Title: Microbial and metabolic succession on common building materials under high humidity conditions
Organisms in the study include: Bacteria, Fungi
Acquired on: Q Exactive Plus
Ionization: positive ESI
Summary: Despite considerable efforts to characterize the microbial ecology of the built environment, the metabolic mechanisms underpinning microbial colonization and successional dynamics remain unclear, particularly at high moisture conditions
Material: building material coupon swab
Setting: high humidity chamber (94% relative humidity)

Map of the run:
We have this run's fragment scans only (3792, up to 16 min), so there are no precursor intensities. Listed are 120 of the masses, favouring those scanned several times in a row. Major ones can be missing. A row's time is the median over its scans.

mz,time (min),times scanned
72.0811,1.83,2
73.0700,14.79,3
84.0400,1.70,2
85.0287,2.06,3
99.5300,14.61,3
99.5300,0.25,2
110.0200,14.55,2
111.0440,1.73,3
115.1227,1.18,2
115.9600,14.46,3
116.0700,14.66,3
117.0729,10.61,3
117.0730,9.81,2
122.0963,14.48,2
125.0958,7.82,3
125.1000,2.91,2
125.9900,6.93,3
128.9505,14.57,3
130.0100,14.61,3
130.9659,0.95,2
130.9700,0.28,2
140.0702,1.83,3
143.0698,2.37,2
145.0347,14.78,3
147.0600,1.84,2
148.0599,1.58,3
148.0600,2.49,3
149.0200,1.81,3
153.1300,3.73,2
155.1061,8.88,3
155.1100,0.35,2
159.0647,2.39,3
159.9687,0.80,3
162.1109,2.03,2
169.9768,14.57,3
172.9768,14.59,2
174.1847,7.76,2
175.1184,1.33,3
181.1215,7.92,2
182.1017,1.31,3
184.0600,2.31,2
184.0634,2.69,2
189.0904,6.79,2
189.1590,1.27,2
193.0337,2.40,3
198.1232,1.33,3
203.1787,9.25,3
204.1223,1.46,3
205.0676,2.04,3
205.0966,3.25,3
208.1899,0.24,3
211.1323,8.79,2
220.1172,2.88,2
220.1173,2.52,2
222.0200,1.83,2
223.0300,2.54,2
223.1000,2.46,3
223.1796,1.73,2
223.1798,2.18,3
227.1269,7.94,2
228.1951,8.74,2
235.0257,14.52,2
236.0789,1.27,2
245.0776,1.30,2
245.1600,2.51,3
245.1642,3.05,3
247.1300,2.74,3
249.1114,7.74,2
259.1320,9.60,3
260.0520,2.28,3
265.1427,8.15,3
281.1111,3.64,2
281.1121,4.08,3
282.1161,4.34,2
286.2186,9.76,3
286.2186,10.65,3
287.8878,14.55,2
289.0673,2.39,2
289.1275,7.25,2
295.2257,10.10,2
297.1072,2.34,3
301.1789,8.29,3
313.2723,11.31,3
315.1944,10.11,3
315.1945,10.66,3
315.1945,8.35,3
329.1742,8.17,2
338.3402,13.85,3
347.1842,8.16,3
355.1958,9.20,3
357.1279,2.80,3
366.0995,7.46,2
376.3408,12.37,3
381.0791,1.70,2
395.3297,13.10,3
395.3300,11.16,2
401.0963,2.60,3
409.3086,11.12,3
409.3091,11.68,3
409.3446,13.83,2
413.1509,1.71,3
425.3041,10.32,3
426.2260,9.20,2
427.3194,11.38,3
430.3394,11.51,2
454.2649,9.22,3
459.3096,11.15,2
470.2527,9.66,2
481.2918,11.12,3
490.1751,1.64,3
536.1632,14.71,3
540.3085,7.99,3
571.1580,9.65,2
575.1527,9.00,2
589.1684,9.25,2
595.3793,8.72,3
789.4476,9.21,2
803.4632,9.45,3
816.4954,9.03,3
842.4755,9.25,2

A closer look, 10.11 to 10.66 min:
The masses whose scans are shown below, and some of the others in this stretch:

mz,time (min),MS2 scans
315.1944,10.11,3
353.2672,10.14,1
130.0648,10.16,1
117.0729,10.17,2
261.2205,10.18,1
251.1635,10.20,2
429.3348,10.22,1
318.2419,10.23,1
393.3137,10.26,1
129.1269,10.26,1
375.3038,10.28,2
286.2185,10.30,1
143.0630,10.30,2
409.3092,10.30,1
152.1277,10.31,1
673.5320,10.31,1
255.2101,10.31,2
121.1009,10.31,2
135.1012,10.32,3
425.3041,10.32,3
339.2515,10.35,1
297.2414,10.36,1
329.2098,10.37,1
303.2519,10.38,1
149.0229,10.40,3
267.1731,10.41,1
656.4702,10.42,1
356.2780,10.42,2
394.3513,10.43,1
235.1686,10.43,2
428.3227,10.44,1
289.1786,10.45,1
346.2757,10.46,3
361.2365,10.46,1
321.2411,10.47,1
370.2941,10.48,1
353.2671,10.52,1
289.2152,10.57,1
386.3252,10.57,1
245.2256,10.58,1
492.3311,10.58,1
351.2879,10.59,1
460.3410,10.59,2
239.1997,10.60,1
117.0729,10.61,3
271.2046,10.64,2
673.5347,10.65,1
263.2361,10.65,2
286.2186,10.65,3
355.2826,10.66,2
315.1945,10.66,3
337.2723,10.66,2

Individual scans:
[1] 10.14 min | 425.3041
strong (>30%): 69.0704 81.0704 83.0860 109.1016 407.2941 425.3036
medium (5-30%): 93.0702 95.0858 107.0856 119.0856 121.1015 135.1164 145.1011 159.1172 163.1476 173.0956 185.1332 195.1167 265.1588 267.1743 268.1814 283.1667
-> Composition C28H41O3+; not identified further. Likely class: Steroids and steroid derivatives.
Fragment ions:
69.0704 C5H9+
81.0704 C6H9+
83.0860 C6H11+
93.0702 C7H9+
95.0858 C7H11+
107.0856 C8H11+
109.1016 C8H13+
119.0856 C9H11+
121.1015 C9H13+
135.1164 C10H15+
145.1011 C11H13+
159.1172 C12H15+
163.1476 C12H19+
173.0956 C12H13O+
185.1332 C14H17+
195.1167 C15H15+
265.1588 C19H21O+
267.1743 C19H23O+
268.1814 C19H24O+•
407.2941 C28H39O2+ loss of H2O
425.3036 precursor

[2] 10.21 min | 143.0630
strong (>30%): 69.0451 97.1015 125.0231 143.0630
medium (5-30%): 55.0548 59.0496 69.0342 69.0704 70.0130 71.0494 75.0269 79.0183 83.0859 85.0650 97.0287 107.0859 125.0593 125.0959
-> Best ion formula, uncertain: C6H11N2S+. This spectrum alone may not be enough to confirm it.

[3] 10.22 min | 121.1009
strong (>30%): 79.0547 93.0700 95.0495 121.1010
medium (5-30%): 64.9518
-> Composition C9H13+; not identified further.
Fragment ions:
79.0547 C6H7+ loss of C3H6
93.0700 C7H9+ loss of C2H4
121.1010 precursor

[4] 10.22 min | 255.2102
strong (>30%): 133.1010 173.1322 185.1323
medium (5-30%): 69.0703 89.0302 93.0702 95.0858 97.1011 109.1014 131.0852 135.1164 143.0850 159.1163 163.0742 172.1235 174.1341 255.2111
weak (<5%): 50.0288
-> Composition C19H27+; not identified further.
Fragment ions:
69.0703 C5H9+
93.0702 C7H9+
95.0858 C7H11+
97.1011 C7H13+
109.1014 C8H13+
131.0852 C10H11+
133.1010 C10H13+
135.1164 C10H15+
143.0850 C11H11+
159.1163 C12H15+ loss of C7H12
173.1322 C13H17+ loss of C6H10
185.1323 C14H17+ loss of C5H10
255.2111 precursor

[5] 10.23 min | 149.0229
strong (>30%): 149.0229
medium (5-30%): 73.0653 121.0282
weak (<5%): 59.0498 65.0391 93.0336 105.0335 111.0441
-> Composition C8H5O3+; not identified further. Possibly formed in the source.
Fragment ions:
65.0391 C5H5+ loss of C3O3
93.0336 C6H5O+ loss of C2O2
105.0335 C7H5O+ loss of CO2
121.0282 C7H5O2+ loss of CO
149.0229 precursor

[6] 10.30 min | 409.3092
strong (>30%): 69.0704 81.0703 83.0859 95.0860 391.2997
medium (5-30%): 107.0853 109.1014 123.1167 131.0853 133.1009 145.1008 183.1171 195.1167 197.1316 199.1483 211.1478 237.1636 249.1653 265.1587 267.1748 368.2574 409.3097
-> Composition C28H41O2+; not identified further.
Fragment ions:
69.0704 C5H9+
81.0703 C6H9+
83.0859 C6H11+
95.0860 C7H11+
107.0853 C8H11+
109.1014 C8H13+
123.1167 C9H15+
131.0853 C10H11+
133.1009 C10H13+
145.1008 C11H13+
183.1171 C14H15+
195.1167 C15H15+
197.1316 C15H17+
199.1483 C15H19+
211.1478 C16H19+
237.1636 C18H21+
265.1587 C19H21O+
267.1748 C19H23O+
391.2997 C28H39O+ loss of H2O
409.3097 precursor

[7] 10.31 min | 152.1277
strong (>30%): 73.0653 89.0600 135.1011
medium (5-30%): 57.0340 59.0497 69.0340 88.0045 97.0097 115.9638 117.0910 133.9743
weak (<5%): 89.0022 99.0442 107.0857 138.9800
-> [M+NH4]+ of C6H14O3, probably 2-(2-Ethoxyethoxy)ethanol, CCOCCOCCO. Likely class: Organooxygen compounds.
Fragment ions:
57.0340 C3H5O+
59.0497 C3H7O+
69.0340 C4H5O+
73.0653 C4H9O+ (*CCOCC)
89.0600 C4H9O2+
117.0910 C6H13O2+ loss of H2O + NH3
135.1011 C6H15O3+ loss of NH3
Possible structures for C6H14O3 [M+NH4]+ (probability):
2-(2-Ethoxyethoxy)ethanol, CCOCCOCCO: 78%
something else: 22%

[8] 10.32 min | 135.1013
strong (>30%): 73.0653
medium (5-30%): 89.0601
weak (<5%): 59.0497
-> Composition C6H15O3+; not identified further. Likely class: Organooxygen compounds.
Fragment ions:
59.0497 C3H7O+ loss of C3H8O2
73.0653 C4H9O+ loss of C2H6O2
89.0601 C4H9O2+ loss of C2H6O

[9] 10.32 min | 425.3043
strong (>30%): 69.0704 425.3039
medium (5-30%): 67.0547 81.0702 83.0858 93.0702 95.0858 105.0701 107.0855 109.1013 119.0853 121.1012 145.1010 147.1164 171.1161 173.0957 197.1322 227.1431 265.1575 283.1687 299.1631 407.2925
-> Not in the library, but it fragments like Ergosterol peroxide (CC(C)C(C)C=CC(C)C1CCC2C1(C)CCC1C23C=CC2(CC(O)CCC12C)OO3) offset by -4.0313 = -H4. So [M+H]+ of C28H40O3. Treat the relationship as a lead only.
Fragment ions:
67.0547 C5H7+
69.0704 C5H9+
81.0702 C6H9+
83.0858 C6H11+
93.0702 C7H9+
95.0858 C7H11+
105.0701 C8H9+
107.0855 C8H11+
109.1013 C8H13+
119.0853 C9H11+
121.1012 C9H13+
145.1010 C11H13+
147.1164 C11H15+
171.1161 C13H15+
173.0957 C12H13O+
265.1575 C19H21O+
407.2925 C28H39O2+ loss of H2O
425.3039 precursor

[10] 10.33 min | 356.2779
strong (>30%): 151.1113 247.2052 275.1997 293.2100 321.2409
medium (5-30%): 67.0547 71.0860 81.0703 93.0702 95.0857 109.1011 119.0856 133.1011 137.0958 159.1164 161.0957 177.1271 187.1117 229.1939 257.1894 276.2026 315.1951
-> Composition C20H38NO4+; not identified further.
Fragment ions:
67.0547 C5H7+
71.0860 C5H11+
81.0703 C6H9+
93.0702 C7H9+
95.0857 C7H11+
109.1011 C8H13+
119.0856 C9H11+
133.1011 C10H13+
137.0958 C9H13O+
151.1113 C10H15O+
159.1164 C12H15+
161.0957 C11H13O+
177.1271 C12H17O+
187.1117 C13H15O+
247.2052 C17H27O+
257.1894 C18H25O+
275.1997 C18H27O2+
293.2100 C18H29O3+
321.2409 C20H33O3+ loss of H2O + NH3

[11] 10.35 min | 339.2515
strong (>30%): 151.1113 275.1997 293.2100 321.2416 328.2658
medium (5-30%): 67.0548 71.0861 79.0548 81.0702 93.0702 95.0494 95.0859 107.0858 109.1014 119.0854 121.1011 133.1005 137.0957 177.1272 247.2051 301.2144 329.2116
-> Tentatively the lipid FA 18:3;O2 ethyl ester (C20H34O4, [M+H]+).
Fragment ions:
67.0548 C5H7+
71.0861 C5H11+
79.0548 C6H7+
81.0702 C6H9+
93.0702 C7H9+
95.0494 C6H7O+
95.0859 C7H11+
107.0858 C8H11+
109.1014 C8H13+
119.0854 C9H11+
121.1011 C9H13+
133.1005 C10H13+
137.0957 C9H13O+
151.1113 C10H15O+
177.1272 C12H17O+
247.2051 C17H27O+ loss of C3H8O3
275.1997 C18H27O2+
293.2100 C18H29O3+ loss of C2H6O
321.2416 C20H33O3+ loss of H2O

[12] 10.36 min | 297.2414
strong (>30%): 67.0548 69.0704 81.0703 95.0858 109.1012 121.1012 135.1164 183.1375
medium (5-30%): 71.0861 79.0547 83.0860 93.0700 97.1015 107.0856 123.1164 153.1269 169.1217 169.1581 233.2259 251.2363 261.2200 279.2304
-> Composition C18H33O3+; not identified further.
Fragment ions:
67.0548 C5H7+
69.0704 C5H9+
71.0861 C5H11+
79.0547 C6H7+
81.0703 C6H9+
83.0860 C6H11+
93.0700 C7H9+
95.0858 C7H11+
97.1015 C7H13+
107.0856 C8H11+
109.1012 C8H13+
121.1012 C9H13+
123.1164 C9H15+
135.1164 C10H15+
153.1269 C10H17O+
169.1217 C10H17O2+
169.1581 C11H21O+
183.1375 C11H19O2+
233.2259 C17H29+ loss of CH2O2 + H2O
251.2363 C17H31O+ loss of CH2O2
261.2200 C18H29O+ loss of 2 H2O

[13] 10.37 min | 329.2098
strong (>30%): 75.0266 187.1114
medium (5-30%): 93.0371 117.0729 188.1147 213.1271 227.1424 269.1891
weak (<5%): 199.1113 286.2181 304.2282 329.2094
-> Tentatively methyl 7-oxodehydroabietate, COC(=O)C1(C)CCCC2(C)c3ccc(C(C)C)cc3C(=O)CC12 or a related isomer (C21H28O3, [M+H]+). Likely class: Prenol lipids.
Fragment ions:
187.1114 C13H15O+
199.1113 C14H15O+
213.1271 C15H17O+
227.1424 C16H19O+
269.1891 C19H25O+ loss of C2H4O2
329.2094 precursor
Possible structures for C21H28O3 [M+H]+ (probability):
methyl 7-oxodehydroabietate, COC(=O)C1(C)CCCC2(C)c3ccc(C(C)C)cc3C(=O)CC12: 41%
COC(=O)C1(C)CCCC2(C)c3cc(O)c(C(C)C)cc3C=CC12: 9%
C=C(C)c1cc(O)cc2c1CCC1C(C)(C(=O)OC)CCCC21C: 7%
something else: 43%

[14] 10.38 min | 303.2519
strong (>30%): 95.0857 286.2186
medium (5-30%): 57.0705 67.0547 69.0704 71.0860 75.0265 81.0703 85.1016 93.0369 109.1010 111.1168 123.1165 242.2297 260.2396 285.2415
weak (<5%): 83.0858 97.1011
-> Composition C17H35O4+; not identified further. Likely class: Glycerolipids.
Fragment ions:
57.0705 C4H9+
67.0547 C5H7+
69.0704 C5H9+
71.0860 C5H11+
81.0703 C6H9+
83.0858 C6H11+
85.1016 C6H13+
95.0857 C7H11+
97.1011 C7H13+
109.1010 C8H13+
111.1168 C8H15+
123.1165 C9H15+
285.2415 C17H33O3+ loss of H2O

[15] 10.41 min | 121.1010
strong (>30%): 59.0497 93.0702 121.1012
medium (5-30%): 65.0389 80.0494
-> Composition C9H13+; not identified further. Possibly formed in the source.
Fragment ions:
65.0389 C5H5+ loss of C4H8
93.0702 C7H9+ loss of C2H4
121.1012 precursor

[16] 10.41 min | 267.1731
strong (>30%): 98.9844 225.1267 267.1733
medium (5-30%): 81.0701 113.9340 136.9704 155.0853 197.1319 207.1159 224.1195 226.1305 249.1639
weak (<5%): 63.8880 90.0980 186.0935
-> Likely formula C19H22O ([M+H]+, ion C19H23O+).
Fragment ions:
81.0701 C6H9+
155.0853 C12H11+
197.1319 C15H17+ loss of C4H6O
207.1159 C16H15+ loss of C3H8O
225.1267 C16H17O+ loss of C3H6
249.1639 C19H21+ loss of H2O
267.1733 precursor

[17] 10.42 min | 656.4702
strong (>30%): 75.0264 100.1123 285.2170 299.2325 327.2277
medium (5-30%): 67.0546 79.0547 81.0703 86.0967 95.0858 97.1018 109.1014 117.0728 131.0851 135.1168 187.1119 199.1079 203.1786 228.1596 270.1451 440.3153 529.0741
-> Low-mass fragments fit 135.1168 C10H15+, 131.0851 C10H11+, 109.1014 C8H13+, 100.1123 C6H14N+, 97.1018 C7H13+, 95.0858 C7H11+, 86.0967 C5H12N+, 81.0703 C6H9+, 79.0547 C6H7+, 67.0546 C5H7+. Commonly read as 86.0967 (leucine or isoleucine immonium), though other structures fit. Formula: undetermined. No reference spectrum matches.

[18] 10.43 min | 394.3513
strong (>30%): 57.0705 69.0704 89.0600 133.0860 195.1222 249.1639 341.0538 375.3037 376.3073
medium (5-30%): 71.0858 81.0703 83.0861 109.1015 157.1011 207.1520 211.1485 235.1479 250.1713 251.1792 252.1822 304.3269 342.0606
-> Best ion formula, uncertain: C21H48NO5+.
Fragment ions:
57.0705 C4H9+
69.0704 C5H9+
71.0858 C5H11+
81.0703 C6H9+
83.0861 C6H11+
109.1015 C8H13+
195.1222 C8H19O5+
Possible structures for C21H44O5 [M+NH4]+ (probability):
2-[2-[2-(2-tridecoxyethoxy)ethoxy]ethoxy]ethanol, CCCCCCCCCCCCCOCCOCCOCCOCCO: 19%
2-[2-[2-(2-tridecan-5-yloxyethoxy)ethoxy]ethoxy]ethanol, CCCCCCCCC(CCCC)OCCOCCOCCOCCO: 3%
something else: 78%

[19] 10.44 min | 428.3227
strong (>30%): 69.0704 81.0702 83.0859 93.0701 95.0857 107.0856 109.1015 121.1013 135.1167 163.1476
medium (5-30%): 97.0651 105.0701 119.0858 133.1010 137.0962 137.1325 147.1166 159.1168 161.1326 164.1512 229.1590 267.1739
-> Low-mass fragments fit 163.1476 C12H19+, 161.1326 C12H17+, 159.1168 C12H15+, 147.1166 C11H15+, 137.1325 C10H17+, 137.0962 C9H13O+, 135.1167 C10H15+, 133.1010 C10H13+, 121.1013 C9H13+, 119.0858 C9H11+, 109.1015 C8H13+, 107.0856 C8H11+, 105.0701 C8H9+, 97.0651 C6H9O+, 95.0857 C7H11+, 93.0701 C7H9+, 83.0859 C6H11+, 81.0702 C6H9+, 69.0704 C5H9+. Formula: undetermined. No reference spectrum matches.

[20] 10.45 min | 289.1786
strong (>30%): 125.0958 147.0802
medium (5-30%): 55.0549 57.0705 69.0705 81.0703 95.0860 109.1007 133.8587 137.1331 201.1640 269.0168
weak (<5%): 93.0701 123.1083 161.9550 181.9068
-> Composition C18H25O3+; not identified further.
Fragment ions:
55.0549 C4H7+
57.0705 C4H9+
69.0705 C5H9+
81.0703 C6H9+
93.0701 C7H9+
95.0860 C7H11+
109.1007 C8H13+
125.0958 C8H13O+
137.1331 C10H17+
147.0802 C10H11O+
201.1640 C15H21+ loss of C3H4O3

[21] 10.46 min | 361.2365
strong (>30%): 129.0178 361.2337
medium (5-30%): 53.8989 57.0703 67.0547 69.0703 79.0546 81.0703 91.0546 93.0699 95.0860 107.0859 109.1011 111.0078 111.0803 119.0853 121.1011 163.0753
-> Best ion formula, uncertain: C22H33O4+. This scan alone may not settle the call.
Fragment ions:
57.0703 C4H9+
67.0547 C5H7+
69.0703 C5H9+
79.0546 C6H7+
81.0703 C6H9+
91.0546 C7H7+
93.0699 C7H9+
95.0860 C7H11+
107.0859 C8H11+
109.1011 C8H13+
111.0078 C5H3O3+
111.0803 C7H11O+
119.0853 C9H11+
121.1011 C9H13+
129.0178 C5H5O4+
163.0753 C10H11O2+
361.2337 precursor

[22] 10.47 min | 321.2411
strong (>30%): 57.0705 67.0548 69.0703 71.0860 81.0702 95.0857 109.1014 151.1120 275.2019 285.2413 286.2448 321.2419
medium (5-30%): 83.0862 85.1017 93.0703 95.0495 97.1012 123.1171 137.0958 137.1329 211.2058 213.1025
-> Best ion formula, uncertain: C20H33O3+. This scan alone may not settle the call.
Fragment ions:
57.0705 C4H9+
67.0548 C5H7+
69.0703 C5H9+
71.0860 C5H11+
81.0702 C6H9+
83.0862 C6H11+
85.1017 C6H13+
93.0703 C7H9+
95.0495 C6H7O+
95.0857 C7H11+
97.1012 C7H13+
109.1014 C8H13+
123.1171 C9H15+
137.0958 C9H13O+
137.1329 C10H17+
151.1120 C10H15O+
211.2058 C14H27O+
321.2419 precursor

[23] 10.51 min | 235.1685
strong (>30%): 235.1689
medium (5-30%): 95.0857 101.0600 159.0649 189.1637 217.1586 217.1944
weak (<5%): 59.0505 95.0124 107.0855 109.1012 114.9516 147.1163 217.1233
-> Likely formula C15H22O2 ([M+H]+, ion C15H23O2+).
Fragment ions:
95.0124 C5H3O2+
95.0857 C7H11+
101.0600 C5H9O2+
107.0855 C8H11+
109.1012 C8H13+
147.1163 C11H15+ loss of C4H8O2
189.1637 C14H21+ loss of CH2O2
217.1586 C15H21O+ loss of H2O
235.1689 precursor
Possible structures for C15H22O2 [M+H]+ (probability):
Valerenic acid, CC(=CC1CCC(C)C2CCC(C)=C12)C(=O)O: 39%
something else: 61%

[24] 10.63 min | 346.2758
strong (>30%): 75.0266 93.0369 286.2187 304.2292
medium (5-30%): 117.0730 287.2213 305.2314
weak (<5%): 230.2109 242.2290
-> Precursor loses C3H6 to 304.2292. Formula candidates: C19H40NO2S+ 0.14. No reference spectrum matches.

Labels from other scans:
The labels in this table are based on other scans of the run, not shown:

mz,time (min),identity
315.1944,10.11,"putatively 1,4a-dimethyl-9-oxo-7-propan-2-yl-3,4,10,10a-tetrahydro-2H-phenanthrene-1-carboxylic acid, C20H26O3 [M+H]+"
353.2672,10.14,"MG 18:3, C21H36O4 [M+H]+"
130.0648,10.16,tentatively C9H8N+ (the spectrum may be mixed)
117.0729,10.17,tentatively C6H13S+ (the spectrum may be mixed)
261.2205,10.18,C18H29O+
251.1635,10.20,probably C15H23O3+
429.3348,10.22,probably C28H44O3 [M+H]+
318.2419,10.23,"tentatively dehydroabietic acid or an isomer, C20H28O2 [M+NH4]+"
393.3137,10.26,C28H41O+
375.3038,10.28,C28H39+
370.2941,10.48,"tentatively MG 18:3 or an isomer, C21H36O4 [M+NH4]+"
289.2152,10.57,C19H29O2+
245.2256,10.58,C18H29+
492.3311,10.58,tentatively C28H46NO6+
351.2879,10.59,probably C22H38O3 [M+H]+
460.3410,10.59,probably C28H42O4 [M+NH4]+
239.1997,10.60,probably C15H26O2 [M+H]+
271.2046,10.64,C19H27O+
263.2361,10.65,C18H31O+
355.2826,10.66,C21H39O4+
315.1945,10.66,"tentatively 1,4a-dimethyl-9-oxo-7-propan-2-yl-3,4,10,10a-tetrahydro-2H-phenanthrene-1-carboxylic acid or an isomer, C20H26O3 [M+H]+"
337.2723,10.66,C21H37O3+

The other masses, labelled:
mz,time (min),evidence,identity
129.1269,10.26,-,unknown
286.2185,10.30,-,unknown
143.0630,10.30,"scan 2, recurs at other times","tentatively C6H11N2S+ (perhaps background, or a peak's tail)"
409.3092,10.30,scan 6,C28H41O2+
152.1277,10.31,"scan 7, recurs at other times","likely 2-(2-Ethoxyethoxy)ethanol, C6H14O3 [M+NH4]+, usually a lab contaminant (perhaps background, or a peak's tail)"
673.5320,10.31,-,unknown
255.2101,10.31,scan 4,C19H27+
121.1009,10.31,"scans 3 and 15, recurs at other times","C9H13+ (perhaps background, or a peak's tail)"
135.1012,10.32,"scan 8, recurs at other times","C6H15O3+ (perhaps background, or a peak's tail)"
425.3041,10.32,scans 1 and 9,probably C28H40O3 [M+H]+
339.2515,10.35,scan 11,"tentatively FA 18:3;O2 ethyl ester, C20H34O4 [M+H]+"
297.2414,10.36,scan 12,C18H33O3+
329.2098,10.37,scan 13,"tentatively methyl 7-oxodehydroabietate or an isomer, C21H28O3 [M+H]+"
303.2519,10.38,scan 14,C17H35O4+
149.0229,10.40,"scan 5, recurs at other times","C8H5O3+ (perhaps background, or a peak's tail)"
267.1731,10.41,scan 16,probably C19H22O [M+H]+
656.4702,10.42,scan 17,unknown
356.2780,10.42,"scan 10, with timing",probably [M+NH4]+ of the molecule that gives 339.2515 (tentatively FA 18:3;O2 ethyl ester)
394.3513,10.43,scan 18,tentatively C21H48NO5+
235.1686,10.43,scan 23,probably C15H22O2 [M+H]+
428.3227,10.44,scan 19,unknown
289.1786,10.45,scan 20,C18H25O3+
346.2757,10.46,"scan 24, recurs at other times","unknown (perhaps background, or a peak's tail)"
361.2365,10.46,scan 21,tentatively C22H33O4+
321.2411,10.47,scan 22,tentatively C20H33O3+
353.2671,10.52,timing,probably [M+H]+ of the molecule that gives 370.2941 (tentatively MG 18:3 or an isomer)
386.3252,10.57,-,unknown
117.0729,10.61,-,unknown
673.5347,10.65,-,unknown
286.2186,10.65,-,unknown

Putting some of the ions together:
- At 10.35 min, 2 masses probably come from one molecule, tentatively FA 18:3;O2 ethyl ester (C20H34O4): 339.2515 [M+H]+ and 356.2780 [M+NH4]+.
- At 10.48 min, 2 masses probably come from one molecule, tentatively MG 18:3 or an isomer (C21H36O4): 370.2941 [M+NH4]+ and 353.2671 [M+H]+.